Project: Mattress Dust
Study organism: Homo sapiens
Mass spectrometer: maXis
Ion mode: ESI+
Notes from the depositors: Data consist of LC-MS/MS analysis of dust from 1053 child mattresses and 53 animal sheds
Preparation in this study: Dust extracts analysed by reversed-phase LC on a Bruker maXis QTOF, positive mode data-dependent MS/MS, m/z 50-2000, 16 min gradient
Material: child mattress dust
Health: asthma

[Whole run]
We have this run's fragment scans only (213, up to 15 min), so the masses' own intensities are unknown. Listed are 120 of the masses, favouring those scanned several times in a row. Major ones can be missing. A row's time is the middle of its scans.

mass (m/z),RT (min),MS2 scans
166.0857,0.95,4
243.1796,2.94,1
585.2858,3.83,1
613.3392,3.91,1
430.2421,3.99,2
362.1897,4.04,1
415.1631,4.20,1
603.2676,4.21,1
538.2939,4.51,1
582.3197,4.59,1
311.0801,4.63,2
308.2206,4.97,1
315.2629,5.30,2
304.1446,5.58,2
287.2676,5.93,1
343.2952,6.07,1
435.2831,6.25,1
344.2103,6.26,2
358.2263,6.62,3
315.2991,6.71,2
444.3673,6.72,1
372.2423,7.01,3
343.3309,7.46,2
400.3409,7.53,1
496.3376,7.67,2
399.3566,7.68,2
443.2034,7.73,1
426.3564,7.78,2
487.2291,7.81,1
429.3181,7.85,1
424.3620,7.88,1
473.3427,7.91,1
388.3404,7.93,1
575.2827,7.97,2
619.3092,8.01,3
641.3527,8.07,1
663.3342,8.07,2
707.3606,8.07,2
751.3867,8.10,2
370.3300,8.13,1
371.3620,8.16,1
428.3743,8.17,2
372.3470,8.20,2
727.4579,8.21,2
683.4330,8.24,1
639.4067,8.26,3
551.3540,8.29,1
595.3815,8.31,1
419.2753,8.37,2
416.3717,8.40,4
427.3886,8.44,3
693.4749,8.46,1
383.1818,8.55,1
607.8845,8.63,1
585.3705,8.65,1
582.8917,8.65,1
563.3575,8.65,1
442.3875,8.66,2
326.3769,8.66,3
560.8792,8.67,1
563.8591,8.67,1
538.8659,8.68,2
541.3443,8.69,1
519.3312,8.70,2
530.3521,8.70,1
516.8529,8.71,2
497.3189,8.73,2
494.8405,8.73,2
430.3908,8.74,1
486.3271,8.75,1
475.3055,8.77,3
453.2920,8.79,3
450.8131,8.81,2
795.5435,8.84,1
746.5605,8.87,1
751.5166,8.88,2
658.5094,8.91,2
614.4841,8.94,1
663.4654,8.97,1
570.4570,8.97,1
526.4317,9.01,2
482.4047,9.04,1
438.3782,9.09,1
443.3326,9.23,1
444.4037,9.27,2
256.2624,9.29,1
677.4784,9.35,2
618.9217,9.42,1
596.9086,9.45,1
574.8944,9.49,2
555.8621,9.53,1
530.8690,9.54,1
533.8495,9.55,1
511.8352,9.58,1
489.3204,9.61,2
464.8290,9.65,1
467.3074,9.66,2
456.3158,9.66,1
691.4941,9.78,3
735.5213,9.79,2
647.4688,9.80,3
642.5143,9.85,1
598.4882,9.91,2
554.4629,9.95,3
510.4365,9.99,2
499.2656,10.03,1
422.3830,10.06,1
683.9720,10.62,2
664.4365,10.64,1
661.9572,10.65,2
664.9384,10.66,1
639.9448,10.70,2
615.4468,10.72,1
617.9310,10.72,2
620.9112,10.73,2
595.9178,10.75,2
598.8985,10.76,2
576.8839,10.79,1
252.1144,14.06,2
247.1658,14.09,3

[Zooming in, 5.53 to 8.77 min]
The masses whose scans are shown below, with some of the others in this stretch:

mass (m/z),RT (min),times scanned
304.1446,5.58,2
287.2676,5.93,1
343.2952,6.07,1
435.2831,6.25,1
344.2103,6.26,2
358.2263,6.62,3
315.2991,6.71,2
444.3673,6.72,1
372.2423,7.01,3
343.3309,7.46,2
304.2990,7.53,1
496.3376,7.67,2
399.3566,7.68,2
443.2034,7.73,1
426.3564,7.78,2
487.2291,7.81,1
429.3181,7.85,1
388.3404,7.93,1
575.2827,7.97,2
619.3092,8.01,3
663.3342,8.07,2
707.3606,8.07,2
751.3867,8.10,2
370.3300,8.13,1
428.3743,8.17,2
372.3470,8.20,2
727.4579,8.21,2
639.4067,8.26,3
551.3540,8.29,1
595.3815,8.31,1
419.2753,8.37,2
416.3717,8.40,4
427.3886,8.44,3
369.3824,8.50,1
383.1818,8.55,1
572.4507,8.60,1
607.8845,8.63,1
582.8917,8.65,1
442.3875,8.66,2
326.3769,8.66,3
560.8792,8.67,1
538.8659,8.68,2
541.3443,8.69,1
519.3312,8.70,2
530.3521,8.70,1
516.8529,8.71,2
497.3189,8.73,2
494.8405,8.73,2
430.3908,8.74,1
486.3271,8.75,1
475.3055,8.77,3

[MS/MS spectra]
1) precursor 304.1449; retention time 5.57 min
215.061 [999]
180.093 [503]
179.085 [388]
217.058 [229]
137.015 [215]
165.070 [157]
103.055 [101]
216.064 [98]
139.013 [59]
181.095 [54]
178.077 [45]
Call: Ion formula C18H23ClNO+; adduct and structure open. Confidence 1.00. Class: Benzene and substituted derivatives.
Peak formulas, by exact mass:
- 215.061: C14H12Cl+ (C4H11NO lost)
- 165.070: C13H9+
- 137.015: C8H6Cl+
- 103.055: C8H7+

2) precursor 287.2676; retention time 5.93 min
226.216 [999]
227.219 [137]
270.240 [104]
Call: Ion C16H35N2O2+, likely [M+H]+ of C16H34N2O2; structure open. Confidence 0.99.
Peak formulas, by exact mass:
- 270.240: C16H32NO2+ (NH3 lost)
- 226.216: C14H28NO+ (C2H7NO lost)
Ranked candidates for C16H34N2O2 [M+H]+:
- N-[2-(2-hydroxyethylamino)ethyl]dodecanamide, CCCCCCCCCCCC(=O)NCCNCCO: 0.47
- N-(2-aminoethyl)-N-(2-hydroxyethyl)dodecanamide, CCCCCCCCCCCC(=O)N(CCN)CCO: 0.05
- not listed: 0.48

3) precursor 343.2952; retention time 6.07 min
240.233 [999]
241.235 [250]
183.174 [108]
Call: Ion formula C19H39N2O3+; adduct and structure open. Confidence 1.00. Class: Carboxylic acids and derivatives.
Peak formulas, by exact mass:
- 240.233: C15H30NO+
- 183.174: C12H23O+

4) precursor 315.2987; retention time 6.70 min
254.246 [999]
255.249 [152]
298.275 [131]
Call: Ion C18H39N2O2+, likely [M+H]+ of C18H38N2O2; structure open. Confidence 0.99.
Peak formulas, by exact mass:
- 298.275: C18H36NO2+ (NH3 lost)
- 254.246: C16H32NO+ (C2H7NO lost)

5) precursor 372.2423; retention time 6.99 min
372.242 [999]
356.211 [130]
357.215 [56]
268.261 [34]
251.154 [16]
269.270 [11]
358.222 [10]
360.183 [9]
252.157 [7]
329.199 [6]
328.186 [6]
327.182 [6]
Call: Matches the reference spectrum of Gentian violet cation. Formula C25H30N3, ion [M]+, structure CN(C)c1ccc(C(=C2C=CC(=[N+](C)C)C=C2)c2ccc(N(C)C)cc2)cc1. No standard was run, so an isomer is possible. (Benzenoids / Benzene and substituted derivatives).
Peak formulas, by exact mass:
- 372.242: C25H30N3+ (precursor)
- 356.211: C24H26N3+ (CH4 lost)
- 251.154: C17H19N2+

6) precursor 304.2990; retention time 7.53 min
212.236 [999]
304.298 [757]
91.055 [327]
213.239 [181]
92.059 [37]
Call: Benzododecinium, CCCCCCCCCCCC[N+](C)(C)Cc1ccccc1 or a close isomer (C21H38N, [M]+). Confidence 0.97. Class: Benzene and substituted derivatives.
Peak formulas, by exact mass:
- 304.298: C21H38N+ (precursor)
- 212.236: C14H30N+ (C7H8 lost)
- 91.055: C7H7+

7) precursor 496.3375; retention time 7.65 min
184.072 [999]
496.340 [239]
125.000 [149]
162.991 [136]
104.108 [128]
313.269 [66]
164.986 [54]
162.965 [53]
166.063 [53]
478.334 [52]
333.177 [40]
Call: [M+H]+ of LPC 16:0, C24H50NO7P (rule-based lipid annotation). Branching and the place of the chain on the backbone are not determined.
Peak formulas, by exact mass:
- 496.340: C24H51NO7P+ (precursor)
- 478.334: C24H49NO6P+ (H2O lost)
- 184.072: C5H15NO4P+
- 166.063: C5H13NO3P+
- 125.000: C2H6O4P+
- 104.108: C5H14NO+

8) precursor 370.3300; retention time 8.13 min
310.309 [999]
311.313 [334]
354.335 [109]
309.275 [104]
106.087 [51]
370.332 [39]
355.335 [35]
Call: Ion C22H44NO3+, likely [M+H]+ of C22H43NO3; structure open. Confidence 0.92.
Peak formulas, by exact mass:
- 370.332: C22H44NO3+ (precursor)
- 310.309: C20H40NO+ (C2H4O2 lost)
- 106.087: C4H12NO2+

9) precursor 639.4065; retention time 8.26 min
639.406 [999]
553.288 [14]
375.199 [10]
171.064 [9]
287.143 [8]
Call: Ion formula probably C33H60NaO10+. Confidence 0.52.

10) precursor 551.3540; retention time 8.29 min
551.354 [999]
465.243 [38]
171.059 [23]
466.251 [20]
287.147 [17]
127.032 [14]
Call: Ion C29H52NaO8+, likely [M+Na]+ of C29H52O8; structure open. This scan alone may not settle the call. Confidence 0.72.
Peak formulas, by exact mass:
- 551.354: C29H52NaO8+ (precursor)
- 465.243: C23H38NaO8+ (C6H14 lost)
Ranked candidates for C29H52O8 [M+Na]+:
- CCCCCCC(C)(C)c1ccc(OCCOCCOCCOCCOCCOCCOCCO)cc1: 0.33
- not listed: 0.67

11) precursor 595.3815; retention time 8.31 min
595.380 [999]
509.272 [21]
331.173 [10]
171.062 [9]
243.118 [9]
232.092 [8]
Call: Ion formula probably C33H55O9+. Confidence 0.59.
Peak formulas, by exact mass:
- 595.380: C33H55O9+ (precursor)
- 509.272: C27H41O9+ (C6H14 lost)
- 331.173: C16H27O7+
- 243.118: C19H15+
Ranked candidates for C33H54O9 [M+H]+:
- CC(C)CCC(O)C(C)C1C(OC2OC(CO)C(O)C(O)C2O)CC2C3CC=C4CC(O)CCC4(C)C3CC(=O)C21C: 0.43
- not listed: 0.57

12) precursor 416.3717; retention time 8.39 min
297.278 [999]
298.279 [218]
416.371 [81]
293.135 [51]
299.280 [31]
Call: Ion formula probably C24H50NO4+. Confidence 0.75.
Peak formulas, by exact mass:
- 416.371: C24H50NO4+ (precursor)
- 297.278: C19H37O2+
Ranked candidates for C24H50NO4 [M]+:
- CCCCCCCCCCCCCCCCC(=O)OCC[N+](C)(CCO)CCO (in silico): 0.11
- not listed: 0.89

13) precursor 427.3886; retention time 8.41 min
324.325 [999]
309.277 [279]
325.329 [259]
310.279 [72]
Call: Tentatively carboxymethyl-dimethyl-[3-(octadecanoylamino)propyl]azanium, CCCCCCCCCCCCCCCCCC(=O)NCCC[N+](C)(C)CC(=O)[O-] or a related isomer (C25H50N2O3, [M+H]+). Confidence 0.67.
Peak formulas, by exact mass:
- 324.325: C21H42NO+
- 309.277: C20H37O2+

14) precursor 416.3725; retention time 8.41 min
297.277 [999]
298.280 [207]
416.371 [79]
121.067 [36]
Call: Ion formula probably C24H50NO4+. Confidence 0.75.
Peak formulas, by exact mass:
- 416.371: C24H50NO4+ (precursor)
- 297.277: C19H37O2+
Ranked candidates for C24H50NO4 [M]+:
- CCCCCCCCCCCCCCCCC(=O)OCC[N+](C)(CCO)CCO (in silico): 0.11
- not listed: 0.89

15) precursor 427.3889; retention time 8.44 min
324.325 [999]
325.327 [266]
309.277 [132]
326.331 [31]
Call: Tentatively carboxymethyl-dimethyl-[3-(octadecanoylamino)propyl]azanium, CCCCCCCCCCCCCCCCCC(=O)NCCC[N+](C)(C)CC(=O)[O-] or a related isomer (C25H50N2O3, [M+H]+). Confidence 0.69.
Peak formulas, by exact mass:
- 324.325: C21H42NO+
- 309.277: C20H37O2+

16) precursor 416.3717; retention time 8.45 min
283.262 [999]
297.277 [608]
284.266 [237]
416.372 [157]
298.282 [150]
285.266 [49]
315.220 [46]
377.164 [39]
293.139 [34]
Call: Ion formula probably C24H50NO4+. Confidence 0.71.
Peak formulas, by exact mass:
- 416.372: C24H50NO4+ (precursor)
- 297.277: C19H37O2+
- 283.262: C18H35O2+

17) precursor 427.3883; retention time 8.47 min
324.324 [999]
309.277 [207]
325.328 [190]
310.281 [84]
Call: Tentatively carboxymethyl-dimethyl-[3-(octadecanoylamino)propyl]azanium, CCCCCCCCCCCCCCCCCC(=O)NCCC[N+](C)(C)CC(=O)[O-] or a related isomer (C25H50N2O3, [M+H]+). Confidence 0.67.
Peak formulas, by exact mass:
- 324.324: C21H42NO+
- 309.277: C20H37O2+

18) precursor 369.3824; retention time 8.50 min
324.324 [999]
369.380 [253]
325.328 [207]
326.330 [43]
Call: Likely Stearamidopropyl dimethylamine, CCCCCCCCCCCCCCCCCC(=O)NCCCN(C)C or a close isomer (C23H48N2O, [M+H]+). Confidence 0.80. Class: Fatty Acyls.
Peak formulas, by exact mass:
- 369.380: C23H49N2O+ (precursor)
- 324.324: C21H42NO+ (C2H7N lost)

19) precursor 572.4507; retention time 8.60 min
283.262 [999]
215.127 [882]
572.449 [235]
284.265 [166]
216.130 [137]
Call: Ion formula probably C32H62NO7+. Confidence 0.67.
Peak formulas, by exact mass:
- 572.449: C32H62NO7+ (precursor)
- 283.262: C18H35O2+
- 215.127: C11H19O4+
Ranked candidates for C32H62NO7 [M]+:
- CCCCCCCCCCCCCCCC(=O)OCC[N+](C)(CCO)CCOC(=O)CCCCCCCC(=O)O (in silico): 0.14
- not listed: 0.86

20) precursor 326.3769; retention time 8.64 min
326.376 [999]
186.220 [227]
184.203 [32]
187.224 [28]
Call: Didecyl-dimethylammonium, CCCCCCCCCC[N+](C)(C)CCCCCCCCCC or a close isomer (C22H48N, [M]+). Confidence 0.96. Class: Organonitrogen compounds.
Peak formulas, by exact mass:
- 326.376: C22H48N+ (precursor)
- 186.220: C12H28N+

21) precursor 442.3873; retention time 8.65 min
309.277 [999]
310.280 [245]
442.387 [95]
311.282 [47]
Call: Ion formula probably C26H52NO4+. This scan alone may not settle the call. Confidence 0.86.
Peak formulas, by exact mass:
- 442.387: C26H52NO4+ (precursor)
- 309.277: C20H37O2+

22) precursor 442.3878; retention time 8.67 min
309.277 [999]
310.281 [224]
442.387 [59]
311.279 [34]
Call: Ion formula probably C26H52NO4+. This scan alone may not settle the call. Confidence 0.87.
Peak formulas, by exact mass:
- 442.387: C26H52NO4+ (precursor)
- 309.277: C20H37O2+

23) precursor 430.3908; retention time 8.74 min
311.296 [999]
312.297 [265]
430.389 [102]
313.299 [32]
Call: Tentatively bis(2-hydroxyethyl)-methyl-(2-octadecanoyloxyethyl)azanium, CCCCCCCCCCCCCCCCCC(=O)OCC[N+](C)(CCO)CCO or a related isomer (C25H52NO4, [M]+). Confidence 0.62.
Peak formulas, by exact mass:
- 430.389: C25H52NO4+ (precursor)
- 311.296: C20H39O2+

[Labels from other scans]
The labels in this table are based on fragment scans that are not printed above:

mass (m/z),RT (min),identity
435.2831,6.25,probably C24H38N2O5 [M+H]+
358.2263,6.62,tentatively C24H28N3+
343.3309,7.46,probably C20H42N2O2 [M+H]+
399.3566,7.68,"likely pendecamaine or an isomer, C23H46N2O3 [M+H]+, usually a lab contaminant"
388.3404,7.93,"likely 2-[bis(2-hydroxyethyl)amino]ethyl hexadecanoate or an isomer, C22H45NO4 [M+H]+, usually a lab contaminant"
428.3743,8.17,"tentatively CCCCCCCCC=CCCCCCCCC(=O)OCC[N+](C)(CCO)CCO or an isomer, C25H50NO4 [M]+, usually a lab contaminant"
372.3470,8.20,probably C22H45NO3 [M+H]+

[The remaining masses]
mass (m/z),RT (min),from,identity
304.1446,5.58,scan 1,C18H23ClNO+
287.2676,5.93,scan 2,probably C16H34N2O2 [M+H]+
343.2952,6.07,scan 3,C19H39N2O3+
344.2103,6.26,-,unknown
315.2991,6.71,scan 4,probably C18H38N2O2 [M+H]+
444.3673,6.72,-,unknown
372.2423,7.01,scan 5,"putatively Gentian violet cation, C25H30N3 [M]+, usually a lab contaminant"
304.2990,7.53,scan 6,"Benzododecinium or an isomer, C21H38N [M]+, usually a lab contaminant"
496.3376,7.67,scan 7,"LPC 16:0, C24H50NO7P [M+H]+"
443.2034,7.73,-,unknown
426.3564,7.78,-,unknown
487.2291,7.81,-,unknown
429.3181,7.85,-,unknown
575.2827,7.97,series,"likely a PEG-type polymer or detergent, one of a series 44.026 Da apart in neutral mass"
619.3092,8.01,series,"likely a PEG-type polymer or detergent, one of a series 44.026 Da apart in neutral mass"
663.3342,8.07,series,"likely a PEG-type polymer or detergent, one of a series 44.026 Da apart in neutral mass"
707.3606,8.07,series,"likely a PEG-type polymer or detergent, one of a series 44.026 Da apart in neutral mass"
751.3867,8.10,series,"likely a PEG-type polymer or detergent, one of a series 44.026 Da apart in neutral mass"
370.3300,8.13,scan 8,probably C22H43NO3 [M+H]+
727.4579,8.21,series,"likely a PEG-type polymer or detergent, one of a series 44.026 Da apart in neutral mass"
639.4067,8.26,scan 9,"tentatively C33H60NaO10+, in a PEG-type series, so probably a contaminant"
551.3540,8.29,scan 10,"probably C29H52O8 [M+Na]+, in a PEG-type series, so probably a contaminant"
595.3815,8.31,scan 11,"tentatively C33H55O9+, in a PEG-type series, so probably a contaminant"
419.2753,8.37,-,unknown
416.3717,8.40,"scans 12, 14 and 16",tentatively C24H50NO4+
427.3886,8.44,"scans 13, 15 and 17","tentatively carboxymethyl-dimethyl-[3-(octadecanoylamino)propyl]azanium or an isomer, C25H50N2O3 [M+H]+, usually a lab contaminant"
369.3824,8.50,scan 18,"likely Stearamidopropyl dimethylamine or an isomer, C23H48N2O [M+H]+, usually a lab contaminant"
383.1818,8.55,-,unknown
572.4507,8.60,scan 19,tentatively C32H62NO7+
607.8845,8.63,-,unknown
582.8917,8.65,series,"likely a PEG-type polymer or detergent, one of a series 44.026 Da apart in neutral mass"
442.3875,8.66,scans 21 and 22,tentatively C26H52NO4+
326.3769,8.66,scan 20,"Didecyl-dimethylammonium or an isomer, C22H48N [M]+, usually a lab contaminant"
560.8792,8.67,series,"likely a PEG-type polymer or detergent, one of a series 44.026 Da apart in neutral mass"
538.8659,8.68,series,"likely a PEG-type polymer or detergent, one of a series 44.026 Da apart in neutral mass"
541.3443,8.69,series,"likely a PEG-type polymer or detergent, one of a series 44.026 Da apart in neutral mass"
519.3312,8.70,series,"likely a PEG-type polymer or detergent, one of a series 44.026 Da apart in neutral mass"
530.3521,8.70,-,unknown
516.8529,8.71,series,"likely a PEG-type polymer or detergent, one of a series 44.026 Da apart in neutral mass"
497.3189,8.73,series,"likely a PEG-type polymer or detergent, one of a series 44.026 Da apart in neutral mass"
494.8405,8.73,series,"likely a PEG-type polymer or detergent, one of a series 44.026 Da apart in neutral mass"
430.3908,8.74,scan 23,"tentatively bis(2-hydroxyethyl)-methyl-(2-octadecanoyloxyethyl)azanium or an isomer, C25H52NO4 [M]+, usually a lab contaminant"
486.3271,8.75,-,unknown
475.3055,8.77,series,"likely a PEG-type polymer or detergent, one of a series 44.026 Da apart in neutral mass"